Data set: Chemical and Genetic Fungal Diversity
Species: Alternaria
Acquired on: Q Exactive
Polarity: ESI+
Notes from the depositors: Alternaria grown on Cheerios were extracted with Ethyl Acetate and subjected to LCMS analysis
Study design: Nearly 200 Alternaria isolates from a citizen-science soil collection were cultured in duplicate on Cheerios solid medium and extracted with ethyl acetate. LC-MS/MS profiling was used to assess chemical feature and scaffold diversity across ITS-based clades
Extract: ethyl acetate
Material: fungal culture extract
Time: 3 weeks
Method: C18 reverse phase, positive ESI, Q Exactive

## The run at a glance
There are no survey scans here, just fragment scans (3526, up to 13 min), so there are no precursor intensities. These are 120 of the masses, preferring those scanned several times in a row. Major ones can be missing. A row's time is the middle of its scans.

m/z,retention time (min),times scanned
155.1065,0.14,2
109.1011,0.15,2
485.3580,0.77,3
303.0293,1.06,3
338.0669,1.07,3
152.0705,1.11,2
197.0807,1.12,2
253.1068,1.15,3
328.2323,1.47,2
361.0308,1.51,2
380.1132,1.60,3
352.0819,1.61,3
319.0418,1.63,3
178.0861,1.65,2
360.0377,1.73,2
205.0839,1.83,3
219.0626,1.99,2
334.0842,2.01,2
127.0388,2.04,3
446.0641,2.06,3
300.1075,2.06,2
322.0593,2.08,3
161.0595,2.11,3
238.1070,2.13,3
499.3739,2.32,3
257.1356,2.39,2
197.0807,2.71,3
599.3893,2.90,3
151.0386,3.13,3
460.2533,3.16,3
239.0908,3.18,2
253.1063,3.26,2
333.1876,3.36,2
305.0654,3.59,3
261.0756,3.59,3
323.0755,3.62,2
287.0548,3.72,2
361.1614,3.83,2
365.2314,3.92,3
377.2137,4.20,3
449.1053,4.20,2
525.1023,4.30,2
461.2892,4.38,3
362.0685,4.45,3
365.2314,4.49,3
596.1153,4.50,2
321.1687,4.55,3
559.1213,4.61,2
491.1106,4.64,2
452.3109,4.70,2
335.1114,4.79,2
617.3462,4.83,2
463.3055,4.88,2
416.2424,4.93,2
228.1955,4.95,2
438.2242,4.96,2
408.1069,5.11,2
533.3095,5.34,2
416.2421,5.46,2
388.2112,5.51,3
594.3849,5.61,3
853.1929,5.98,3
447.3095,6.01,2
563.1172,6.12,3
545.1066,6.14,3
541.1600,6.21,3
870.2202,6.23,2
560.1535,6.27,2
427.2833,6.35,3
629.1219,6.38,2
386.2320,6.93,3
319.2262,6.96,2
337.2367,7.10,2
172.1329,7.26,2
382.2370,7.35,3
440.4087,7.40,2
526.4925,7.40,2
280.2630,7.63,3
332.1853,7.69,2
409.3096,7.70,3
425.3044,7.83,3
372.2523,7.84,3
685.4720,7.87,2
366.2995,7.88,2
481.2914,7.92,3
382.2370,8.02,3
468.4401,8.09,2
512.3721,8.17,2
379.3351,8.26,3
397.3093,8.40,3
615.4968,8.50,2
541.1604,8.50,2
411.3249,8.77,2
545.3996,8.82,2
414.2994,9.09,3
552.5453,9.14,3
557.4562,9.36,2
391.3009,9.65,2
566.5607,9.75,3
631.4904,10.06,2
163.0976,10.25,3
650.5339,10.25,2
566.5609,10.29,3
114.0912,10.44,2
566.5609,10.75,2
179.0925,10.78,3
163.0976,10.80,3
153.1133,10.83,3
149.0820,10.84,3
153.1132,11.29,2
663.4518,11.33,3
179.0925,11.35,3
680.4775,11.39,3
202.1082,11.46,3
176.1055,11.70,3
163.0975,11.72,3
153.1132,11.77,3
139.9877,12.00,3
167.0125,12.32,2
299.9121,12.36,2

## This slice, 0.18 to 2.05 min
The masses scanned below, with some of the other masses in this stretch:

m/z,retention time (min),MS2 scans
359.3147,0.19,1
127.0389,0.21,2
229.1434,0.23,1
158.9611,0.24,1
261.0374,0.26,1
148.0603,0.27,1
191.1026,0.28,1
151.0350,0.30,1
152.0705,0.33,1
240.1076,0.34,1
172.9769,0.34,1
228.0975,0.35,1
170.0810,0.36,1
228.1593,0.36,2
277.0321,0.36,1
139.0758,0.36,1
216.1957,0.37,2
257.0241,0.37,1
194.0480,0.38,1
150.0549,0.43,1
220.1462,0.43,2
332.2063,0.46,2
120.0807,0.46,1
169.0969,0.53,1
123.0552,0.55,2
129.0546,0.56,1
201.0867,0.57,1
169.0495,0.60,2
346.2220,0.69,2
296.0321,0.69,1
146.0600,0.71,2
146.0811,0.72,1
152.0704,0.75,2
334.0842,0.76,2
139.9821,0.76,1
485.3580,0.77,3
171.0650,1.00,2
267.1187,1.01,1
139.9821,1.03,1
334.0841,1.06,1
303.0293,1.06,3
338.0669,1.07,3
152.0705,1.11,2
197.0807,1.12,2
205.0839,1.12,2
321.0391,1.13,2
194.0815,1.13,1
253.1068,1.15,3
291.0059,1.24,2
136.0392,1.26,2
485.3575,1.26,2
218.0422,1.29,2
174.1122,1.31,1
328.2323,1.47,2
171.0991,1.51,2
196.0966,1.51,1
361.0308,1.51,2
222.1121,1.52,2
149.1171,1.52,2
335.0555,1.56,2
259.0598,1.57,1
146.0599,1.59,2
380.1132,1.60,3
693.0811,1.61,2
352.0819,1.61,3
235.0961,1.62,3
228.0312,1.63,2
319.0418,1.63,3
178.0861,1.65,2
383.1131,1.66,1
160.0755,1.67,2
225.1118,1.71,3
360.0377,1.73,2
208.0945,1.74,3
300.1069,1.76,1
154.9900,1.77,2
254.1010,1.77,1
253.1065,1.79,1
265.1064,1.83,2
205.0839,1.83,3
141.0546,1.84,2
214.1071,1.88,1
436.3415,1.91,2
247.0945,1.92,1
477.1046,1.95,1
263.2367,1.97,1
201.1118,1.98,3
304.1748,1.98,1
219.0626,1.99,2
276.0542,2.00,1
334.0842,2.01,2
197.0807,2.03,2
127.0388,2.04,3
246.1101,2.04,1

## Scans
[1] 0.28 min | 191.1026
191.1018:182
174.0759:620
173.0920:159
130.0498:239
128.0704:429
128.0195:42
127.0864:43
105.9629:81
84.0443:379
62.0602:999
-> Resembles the [M+H]+ spectrum of Glutamylglycine (NC(CCC(=O)NCC(=O)O)C(=O)O, m/z 205.0819); the precursor differs by +H2 -O. 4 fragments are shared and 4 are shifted. Ion C7H15N2O4+, neutral C7H14N2O4. The link is tentative.
Peak assignments:
  191.1018 = C7H15N2O4+ (precursor)
  174.0759 = C7H12NO4+ loss of NH3
  130.0498 = C5H8NO3+ loss of C2H7NO
  128.0704 = C6H10NO2+ loss of CH5NO2
  84.0443 = C4H6NO+
  62.0602 = C2H8NO+

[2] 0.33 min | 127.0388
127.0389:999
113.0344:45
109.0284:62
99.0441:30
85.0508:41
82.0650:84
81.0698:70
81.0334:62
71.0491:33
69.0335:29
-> Composition C6H7O3+; not identified further.

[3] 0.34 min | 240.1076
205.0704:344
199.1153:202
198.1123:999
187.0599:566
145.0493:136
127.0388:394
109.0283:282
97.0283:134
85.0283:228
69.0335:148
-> C8H18NO7+; most likely C8H14O7 as [M+NH4]+. No structure assigned.
Peak assignments:
  205.0704 = C8H13O6+ loss of H2O + NH3
  187.0599 = C8H11O5+ loss of 2 H2O + NH3
  145.0493 = C6H9O4+
  127.0388 = C6H7O3+
  109.0283 = C6H5O2+
  97.0283 = C5H5O2+
  85.0283 = C4H5O2+
  69.0335 = C4H5O+

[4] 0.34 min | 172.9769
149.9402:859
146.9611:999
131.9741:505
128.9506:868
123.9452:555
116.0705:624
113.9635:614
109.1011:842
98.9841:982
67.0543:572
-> Likely iron adduct ion: FeC4H7NO3+.

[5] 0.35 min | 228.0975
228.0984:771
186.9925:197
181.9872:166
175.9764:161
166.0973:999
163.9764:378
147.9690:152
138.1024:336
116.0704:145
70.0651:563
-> C9H14N3O4+; most likely C9H13N3O4 as [M+H]+. No structure assigned.
Peak assignments:
  228.0984 = C9H14N3O4+ (precursor)
  166.0973 = C8H12N3O+ loss of CH2O3
  138.1024 = C7H12N3+ loss of C2H2O4
  116.0704 = C5H10NO2+
  70.0651 = C4H8N+

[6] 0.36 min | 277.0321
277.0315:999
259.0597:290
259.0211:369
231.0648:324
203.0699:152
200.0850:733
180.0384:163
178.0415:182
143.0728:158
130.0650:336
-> Neutral losses: H2O to 259.0211.

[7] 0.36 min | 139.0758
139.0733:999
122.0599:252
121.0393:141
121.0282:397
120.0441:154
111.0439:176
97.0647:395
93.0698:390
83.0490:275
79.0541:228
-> Neutral losses: C2H4 to 111.0439, C2H2O to 97.0647, CH2O2 to 93.0698, C2H4O2 to 79.0541. By mass alone: 111.0439 C6H7O2+, 97.0647 C6H9O+, 93.0698 C7H9+, 83.0490 C5H7O+, 79.0541 C6H7+.

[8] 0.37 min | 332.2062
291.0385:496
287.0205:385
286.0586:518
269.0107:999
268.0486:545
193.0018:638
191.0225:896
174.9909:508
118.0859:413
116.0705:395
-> Tentative composition C16H30NO6+. A better scan would help confirm this. Much of the strong signal is not assigned to this ion.

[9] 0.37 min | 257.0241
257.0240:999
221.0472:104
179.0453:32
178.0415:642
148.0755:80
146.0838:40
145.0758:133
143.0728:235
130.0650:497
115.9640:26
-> Tentative composition C11H11Cl2N2O+.
Peak assignments:
  257.0240 = C11H11Cl2N2O+ (precursor)
  221.0472 = C11H10ClN2O+ loss of HCl
  178.0415 = C10H9ClN+ loss of CH2ClNO
  148.0755 = C9H10NO+
  145.0758 = C9H9N2+
  143.0728 = C10H9N+•
  130.0650 = C9H8N+

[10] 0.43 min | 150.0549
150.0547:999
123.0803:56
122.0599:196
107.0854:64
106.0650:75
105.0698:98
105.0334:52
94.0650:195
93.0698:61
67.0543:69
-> Composition C8H8NO2+; not identified further.
Peak assignments:
  150.0547 = C8H8NO2+ (precursor)
  122.0599 = C7H8NO+ loss of CO
  106.0650 = C7H8N+ loss of CO2
  105.0334 = C7H5O+ loss of CH3NO
  94.0650 = C6H8N+ loss of C2O2
  67.0543 = C5H7+ loss of C3HNO2
Chance of each structure for C8H9NO3 [M+H-H2O]+:
  Pyridoxal, Cc1ncc(CO)c(C=O)c1O 0.13
  something else 0.87

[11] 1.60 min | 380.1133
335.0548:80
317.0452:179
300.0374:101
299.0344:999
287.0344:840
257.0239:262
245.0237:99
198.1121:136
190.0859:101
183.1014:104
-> No confident match or formula.

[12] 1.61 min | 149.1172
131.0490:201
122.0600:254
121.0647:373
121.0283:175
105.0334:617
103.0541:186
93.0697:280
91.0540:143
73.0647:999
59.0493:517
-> C7H17O3+; most likely C7H16O3 as [M+H]+. No structure assigned.

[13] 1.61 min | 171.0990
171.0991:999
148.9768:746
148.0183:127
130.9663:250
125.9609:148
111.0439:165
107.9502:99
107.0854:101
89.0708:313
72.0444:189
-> Comes out with scan 12, and the two masses fit one molecule, C7H16O3, as [M+H]+ there and [M+Na]+ here. Going by this scan only: By mass alone: 111.0439 C6H7O2+.

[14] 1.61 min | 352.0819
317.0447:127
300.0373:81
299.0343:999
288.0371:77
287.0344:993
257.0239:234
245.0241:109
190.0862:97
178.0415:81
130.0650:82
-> Tentatively CC(=O)Nc1ccc(C(O)C(CO)NC(=O)C(Cl)Cl)cc1 (C13H16Cl2N2O4, [M+NH4]+).
Peak assignments:
  317.0447 = C13H15Cl2N2O3+ loss of H2O + NH3
  299.0343 = C13H13Cl2N2O2+ loss of 2 H2O + NH3
  287.0344 = C12H13Cl2N2O2+
  257.0239 = C11H11Cl2N2O+
  245.0241 = C10H11Cl2N2O+
  190.0862 = C11H12NO2+
  178.0415 = C10H9ClN+
  130.0650 = C9H8N+
Chance of each structure for C13H16Cl2N2O4 [M+NH4]+:
  CC(=O)Nc1ccc(C(O)C(CO)NC(=O)C(Cl)Cl)cc1 0.67
  CC(=O)Nc1cccc(C(O)C(CO)NC(=O)C(Cl)Cl)c1 (in silico) 0.03
  something else 0.30

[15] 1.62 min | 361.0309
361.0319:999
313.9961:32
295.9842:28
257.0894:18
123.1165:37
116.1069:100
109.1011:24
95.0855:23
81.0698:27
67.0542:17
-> By mass alone: 123.1165 C9H15+, 116.1069 C6H14NO+, 109.1011 C8H13+, 95.0855 C7H11+, 81.0698 C6H9+, 67.0542 C5H7+.

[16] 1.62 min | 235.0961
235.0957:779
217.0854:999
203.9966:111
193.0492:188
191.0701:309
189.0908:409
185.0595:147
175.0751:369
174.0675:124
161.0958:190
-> C13H15O4+; most likely C13H14O4 as [M+H]+. No structure assigned.
Peak assignments:
  235.0957 = C13H15O4+ (precursor)
  217.0854 = C13H13O3+ loss of H2O
  193.0492 = C10H9O4+ loss of C3H6
  191.0701 = C11H11O3+ loss of C2H4O
  189.0908 = C12H13O2+ loss of CH2O2
  185.0595 = C12H9O2+
  175.0751 = C11H11O2+ loss of C2H4O2
  174.0675 = C11H10O2+•
  161.0958 = C11H13O+ loss of C2H2O3

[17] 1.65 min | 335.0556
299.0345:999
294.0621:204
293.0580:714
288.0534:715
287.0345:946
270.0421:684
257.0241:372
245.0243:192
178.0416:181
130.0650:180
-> Elutes with scan 14, and together they fit one molecule, C13H16Cl2N2O4, as [M+NH4]+ there and [M+H]+ here. So this ion is probably C13H17Cl2N2O4+.
Peak assignments:
  299.0345 = C13H13Cl2N2O2+ loss of 2 H2O
  293.0580 = C12H17Cl2NO3+•
  287.0345 = C12H13Cl2N2O2+ loss of CH4O2
  257.0241 = C11H11Cl2N2O+ loss of C2H6O3
  245.0243 = C10H11Cl2N2O+ loss of C3H6O3
  178.0416 = C10H9ClN+
  130.0650 = C9H8N+
Chance of each structure for C13H16Cl2N2O4 [M+H]+:
  CC(=O)Nc1ccc(C(O)C(CO)NC(=O)C(Cl)Cl)cc1 0.50
  something else 0.50

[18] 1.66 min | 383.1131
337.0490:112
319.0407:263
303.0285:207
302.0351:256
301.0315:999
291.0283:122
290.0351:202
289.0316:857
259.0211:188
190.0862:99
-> No confident match or formula.

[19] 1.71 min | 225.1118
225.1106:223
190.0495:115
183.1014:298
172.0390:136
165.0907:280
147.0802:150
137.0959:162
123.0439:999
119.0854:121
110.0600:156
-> C12H17O4+; most likely C12H16O4 as [M+H]+. No structure assigned.
Peak assignments:
  225.1106 = C12H17O4+ (precursor)
  183.1014 = C10H15O3+ loss of C2H2O
  165.0907 = C10H13O2+ loss of C2H4O2
  147.0802 = C10H11O+ loss of C2H6O3
  137.0959 = C9H13O+ loss of C3H4O3
  123.0439 = C7H7O2+
  119.0854 = C9H11+

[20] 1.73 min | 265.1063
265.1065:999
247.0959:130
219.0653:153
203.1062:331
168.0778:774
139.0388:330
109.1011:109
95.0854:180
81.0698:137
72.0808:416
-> Neutral losses: H2O to 247.0959, C2H6O to 219.0653. By mass alone: 139.0388 C7H7O3+, 109.1011 C8H13+, 95.0854 C7H11+, 81.0698 C6H9+, 72.0808 C4H10N+.

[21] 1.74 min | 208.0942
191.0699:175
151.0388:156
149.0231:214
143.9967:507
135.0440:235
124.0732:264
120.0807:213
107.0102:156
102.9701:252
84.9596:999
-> Composition C9H15NNaO3+; not identified further. Another ion of the same compound would help confirm this.

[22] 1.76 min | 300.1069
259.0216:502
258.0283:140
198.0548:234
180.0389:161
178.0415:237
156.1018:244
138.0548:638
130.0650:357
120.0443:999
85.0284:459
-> Tentatively O=C(O)c1ccccc1NC1OC(CO)C(O)C(O)C1O or a related isomer (C13H17NO7, [M+H]+).
Peak assignments:
  198.0548 = C12H8NO2+
  156.1018 = C8H14NO2+
  138.0548 = C7H8NO2+
  130.0650 = C9H8N+
  120.0443 = C7H6NO+
  85.0284 = C4H5O2+
Chance of each structure for C13H17NO7 [M+H]+:
  O=C(O)c1ccccc1NC1OC(CO)C(O)C(O)C1O 0.35
  anthraniloyl-O-glucose, Nc1ccccc1C(=O)OC1OC(CO)C(O)C(O)C1O 0.06
  2-[(3,4,5,6-tetrahydroxy-2-oxohexyl)amino]benzoic acid, O=C(O)c1ccccc1NCC(=O)C(O)C(O)C(O)CO 0.04
  something else 0.55

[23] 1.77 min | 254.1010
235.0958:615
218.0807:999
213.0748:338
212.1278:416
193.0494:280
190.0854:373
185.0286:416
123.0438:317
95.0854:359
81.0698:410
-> Composition C12H16NO5+; not identified further. A better scan would help confirm this.
Peak assignments:
  218.0807 = C12H12NO3+ loss of 2 H2O
  213.0748 = C10H13O5+ loss of C2H3N
  193.0494 = C10H9O4+ loss of C2H7NO
  190.0854 = C11H12NO2+ loss of CH2O2 + H2O
  123.0438 = C7H7O2+
  95.0854 = C7H11+
  81.0698 = C6H9+

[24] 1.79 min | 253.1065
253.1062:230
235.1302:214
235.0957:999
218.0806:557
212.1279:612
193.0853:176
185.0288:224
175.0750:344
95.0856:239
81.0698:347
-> Neutral losses: H2O to 235.0957, C2H4O2 to 193.0853. By mass alone: 95.0856 C7H11+, 81.0698 C6H9+.

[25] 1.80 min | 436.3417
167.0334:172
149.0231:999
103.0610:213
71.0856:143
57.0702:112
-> C26H46NO4+; most likely C26H42O4 as [M+NH4]+. No structure assigned.
Peak assignments:
  167.0334 = C8H7O4+
  149.0231 = C8H5O3+
  71.0856 = C5H11+
  57.0702 = C4H9+
Chance of each structure for C26H42O4 [M+NH4]+:
  Dinonyl phthalate, CCCCCCCCCOC(=O)c1ccccc1C(=O)OCCCCCCCCC 0.13
  Di(2,6-dimethyl-4-heptyl) phthalate, CC(C)CC(CC(C)C)OC(=O)c1ccccc1C(=O)OC(CC(C)C)CC(C)C 0.04
  something else 0.83

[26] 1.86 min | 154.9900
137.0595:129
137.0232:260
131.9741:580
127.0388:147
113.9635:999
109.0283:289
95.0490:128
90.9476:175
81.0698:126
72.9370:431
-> Likely iron adduct ion: FeC4H7N2O+.

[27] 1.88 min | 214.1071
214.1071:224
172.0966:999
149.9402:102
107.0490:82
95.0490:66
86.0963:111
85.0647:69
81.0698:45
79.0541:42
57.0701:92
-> Composition C10H16NO4+; not identified further.
Peak assignments:
  214.1071 = C10H16NO4+ (precursor)
  172.0966 = C8H14NO3+ loss of C2H2O
  107.0490 = C7H7O+
  95.0490 = C6H7O+
  86.0963 = C5H12N+
  85.0647 = C5H9O+
  81.0698 = C6H9+
  79.0541 = C6H7+
  57.0701 = C4H9+

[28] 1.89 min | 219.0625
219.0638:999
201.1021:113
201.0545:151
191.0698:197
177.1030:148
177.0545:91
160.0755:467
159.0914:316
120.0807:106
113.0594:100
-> By mass alone: 113.0594 C6H9O2+.

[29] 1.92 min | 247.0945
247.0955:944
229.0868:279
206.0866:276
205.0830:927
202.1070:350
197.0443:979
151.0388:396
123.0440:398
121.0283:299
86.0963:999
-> Neutral losses: C2H2O to 205.0830. By mass alone: 123.0440 C7H7O2+, 86.0963 C5H12N+. Often a marker: 86.0963 (leucine or isoleucine immonium); isomers are possible.

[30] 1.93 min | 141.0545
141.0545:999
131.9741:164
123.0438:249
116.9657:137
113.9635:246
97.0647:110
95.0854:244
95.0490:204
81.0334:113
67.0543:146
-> Composition C7H9O3+; not identified further. A better scan would help confirm this.
Peak assignments:
  141.0545 = C7H9O3+ (precursor)
  123.0438 = C7H7O2+ loss of H2O
  97.0647 = C6H9O+ loss of CO2
  95.0490 = C6H7O+ loss of CH2O2
  81.0334 = C5H5O+ loss of C2H4O2
  67.0543 = C5H7+ loss of C2H2O3

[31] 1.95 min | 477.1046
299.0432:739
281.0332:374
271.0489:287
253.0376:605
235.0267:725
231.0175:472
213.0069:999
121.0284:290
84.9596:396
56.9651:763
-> Likely metal adduct ion.

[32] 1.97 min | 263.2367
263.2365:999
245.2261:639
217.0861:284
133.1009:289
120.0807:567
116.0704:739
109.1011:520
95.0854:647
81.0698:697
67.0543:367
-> Neutral losses: H2O to 245.2261. By mass alone: 133.1009 C10H13+, 109.1011 C8H13+, 95.0854 C7H11+, 81.0698 C6H9+, 67.0543 C5H7+.

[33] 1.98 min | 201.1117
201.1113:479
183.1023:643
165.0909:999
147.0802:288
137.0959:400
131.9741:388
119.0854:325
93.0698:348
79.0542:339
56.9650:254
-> Composition C10H17O4+; not identified further.
Peak assignments:
  201.1113 = C10H17O4+ (precursor)
  165.0909 = C10H13O2+ loss of 2 H2O
  147.0802 = C10H11O+ loss of 3 H2O
  137.0959 = C9H13O+ loss of CH2O2 + H2O
  119.0854 = C9H11+
  93.0698 = C7H9+
  79.0542 = C6H7+

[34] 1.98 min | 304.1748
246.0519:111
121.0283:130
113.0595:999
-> Tentatively C=C(C)C(=O)OCCOCCOCCOC(=O)C(=C)C or a related isomer (C14H22O6, [M+NH4]+).
Peak assignments:
  121.0283 = C7H5O2+
  113.0595 = C6H9O2+
Chance of each structure for C14H22O6 [M+NH4]+:
  C=C(C)C(=O)OCCOCCOCCOC(=O)C(=C)C 0.43
  something else 0.57

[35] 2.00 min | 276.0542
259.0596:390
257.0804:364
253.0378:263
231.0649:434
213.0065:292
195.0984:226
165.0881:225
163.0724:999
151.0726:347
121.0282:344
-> Likely metal adduct ion.

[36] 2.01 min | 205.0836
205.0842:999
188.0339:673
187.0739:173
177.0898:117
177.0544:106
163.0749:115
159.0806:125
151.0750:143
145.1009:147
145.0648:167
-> Composition C10H14NaO3+; not identified further. Another ion of the same compound would help confirm this.

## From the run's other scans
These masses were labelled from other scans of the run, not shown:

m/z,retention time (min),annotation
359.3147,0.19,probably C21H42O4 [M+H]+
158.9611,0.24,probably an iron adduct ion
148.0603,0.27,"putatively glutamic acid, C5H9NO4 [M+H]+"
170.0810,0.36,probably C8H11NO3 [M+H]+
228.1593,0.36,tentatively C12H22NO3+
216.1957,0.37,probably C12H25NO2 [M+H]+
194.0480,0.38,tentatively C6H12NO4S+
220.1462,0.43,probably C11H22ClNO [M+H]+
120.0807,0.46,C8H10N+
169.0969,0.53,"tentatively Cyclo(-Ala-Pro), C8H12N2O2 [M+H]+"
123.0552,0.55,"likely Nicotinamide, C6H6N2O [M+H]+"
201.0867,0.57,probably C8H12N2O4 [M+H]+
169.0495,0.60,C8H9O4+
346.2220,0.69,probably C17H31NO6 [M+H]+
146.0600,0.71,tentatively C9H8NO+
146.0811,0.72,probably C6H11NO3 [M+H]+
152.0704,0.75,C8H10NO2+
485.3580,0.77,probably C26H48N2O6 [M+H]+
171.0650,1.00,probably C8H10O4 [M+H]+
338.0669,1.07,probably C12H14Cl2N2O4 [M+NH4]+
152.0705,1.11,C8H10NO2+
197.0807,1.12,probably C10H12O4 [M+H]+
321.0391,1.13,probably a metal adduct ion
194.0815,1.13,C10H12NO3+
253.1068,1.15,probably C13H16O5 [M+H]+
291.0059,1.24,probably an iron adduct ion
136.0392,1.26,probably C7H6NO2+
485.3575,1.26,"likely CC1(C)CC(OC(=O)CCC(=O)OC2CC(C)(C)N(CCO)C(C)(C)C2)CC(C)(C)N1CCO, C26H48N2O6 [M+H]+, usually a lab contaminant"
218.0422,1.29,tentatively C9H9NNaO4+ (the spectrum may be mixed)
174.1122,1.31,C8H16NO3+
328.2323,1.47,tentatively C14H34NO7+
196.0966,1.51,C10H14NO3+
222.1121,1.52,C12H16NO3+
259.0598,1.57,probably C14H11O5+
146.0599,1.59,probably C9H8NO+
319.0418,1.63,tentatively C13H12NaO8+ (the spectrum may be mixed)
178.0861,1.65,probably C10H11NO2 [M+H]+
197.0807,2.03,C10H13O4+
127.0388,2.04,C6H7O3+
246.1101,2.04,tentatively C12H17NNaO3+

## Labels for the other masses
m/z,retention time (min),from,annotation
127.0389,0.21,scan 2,probably C6H7O3+
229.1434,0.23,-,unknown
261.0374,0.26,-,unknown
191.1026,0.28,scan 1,probably C7H14N2O4 [M+H]+
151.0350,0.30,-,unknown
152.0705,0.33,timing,probably [M+H-H2O]+ of the molecule that gives 170.0810 (C8H11NO3)
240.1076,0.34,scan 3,probably C8H14O7 [M+NH4]+
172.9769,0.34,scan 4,probably an iron adduct ion
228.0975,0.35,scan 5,probably C9H13N3O4 [M+H]+
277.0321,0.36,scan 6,unknown
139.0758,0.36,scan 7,unknown
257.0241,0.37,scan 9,tentatively C11H11Cl2N2O+
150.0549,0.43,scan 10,C8H8NO2+
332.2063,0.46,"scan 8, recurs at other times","tentatively C16H30NO6+ (the spectrum may be mixed) (perhaps background, or a peak's tail)"
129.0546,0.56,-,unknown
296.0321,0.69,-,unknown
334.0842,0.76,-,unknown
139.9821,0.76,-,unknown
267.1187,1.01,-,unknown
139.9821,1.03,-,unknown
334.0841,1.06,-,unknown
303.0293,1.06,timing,probably [M+H-H2O]+ of the molecule that gives 338.0669 (C12H14Cl2N2O4)
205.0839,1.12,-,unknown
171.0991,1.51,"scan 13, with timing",probably [M+Na]+ of the molecule that gives 149.1171 (C7H16O3)
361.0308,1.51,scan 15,unknown
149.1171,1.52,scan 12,probably C7H16O3 [M+H]+
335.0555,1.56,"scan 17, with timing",probably [M+H]+ of the molecule that gives 352.0819 (tentatively CC(=O)Nc1ccc(C(O)C(CO)NC(=O)C(Cl)Cl)cc1)
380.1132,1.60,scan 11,unknown
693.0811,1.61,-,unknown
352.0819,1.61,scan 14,"tentatively CC(=O)Nc1ccc(C(O)C(CO)NC(=O)C(Cl)Cl)cc1, C13H16Cl2N2O4 [M+NH4]+"
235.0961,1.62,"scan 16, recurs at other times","probably C13H14O4 [M+H]+ (perhaps background, or a peak's tail)"
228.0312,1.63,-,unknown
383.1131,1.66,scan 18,unknown
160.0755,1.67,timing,probably [M+H-H2O]+ of the molecule that gives 178.0861 (C10H11NO2)
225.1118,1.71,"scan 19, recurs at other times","probably C12H16O4 [M+H]+ (perhaps background, or a peak's tail)"
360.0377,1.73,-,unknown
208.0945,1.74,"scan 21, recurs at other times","probably C9H15NNaO3+ (perhaps background, or a peak's tail)"
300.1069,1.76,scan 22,"tentatively O=C(O)c1ccccc1NC1OC(CO)C(O)C(O)C1O or an isomer, C13H17NO7 [M+H]+"
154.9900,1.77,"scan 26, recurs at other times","probably an iron adduct ion (perhaps background, or a peak's tail)"
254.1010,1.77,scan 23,probably C12H16NO5+
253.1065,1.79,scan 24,unknown
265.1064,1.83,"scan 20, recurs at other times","unknown (perhaps background, or a peak's tail)"
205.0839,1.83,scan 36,probably C10H14NaO3+
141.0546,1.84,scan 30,probably C7H9O3+
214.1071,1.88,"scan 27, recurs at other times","C10H16NO4+ (perhaps background, or a peak's tail)"
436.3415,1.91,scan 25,probably C26H42O4 [M+NH4]+
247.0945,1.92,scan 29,unknown
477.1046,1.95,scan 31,probably a metal adduct ion
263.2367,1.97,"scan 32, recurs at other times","unknown (perhaps background, or a peak's tail)"
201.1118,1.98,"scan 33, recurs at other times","C10H17O4+ (perhaps background, or a peak's tail)"
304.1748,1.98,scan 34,"tentatively C=C(C)C(=O)OCCOCCOCCOC(=O)C(=C)C or an isomer, C14H22O6 [M+NH4]+, usually a lab contaminant"
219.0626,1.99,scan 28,unknown
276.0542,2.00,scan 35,probably a metal adduct ion
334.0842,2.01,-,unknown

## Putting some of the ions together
- At 0.36 min, 2 masses probably come from one molecule, C8H11NO3: 170.0810 [M+H]+ and 152.0705 [M+H-H2O]+.
- At 1.07 min, 2 masses probably come from one molecule, C12H14Cl2N2O4: 338.0669 [M+NH4]+ and 303.0293 [M+H-H2O]+.
- At 1.52 min, 2 masses probably come from one molecule, C7H16O3: 149.1171 [M+H]+ and 171.0991 [M+Na]+.
- At 1.61 min, 2 masses probably come from one molecule, tentatively CC(=O)Nc1ccc(C(O)C(CO)NC(=O)C(Cl)Cl)cc1 (C13H16Cl2N2O4): 352.0819 [M+NH4]+ and 335.0555 [M+H]+.
- At 1.65 min, 2 masses probably come from one molecule, C10H11NO2: 178.0861 [M+H]+ and 160.0755 [M+H-H2O]+.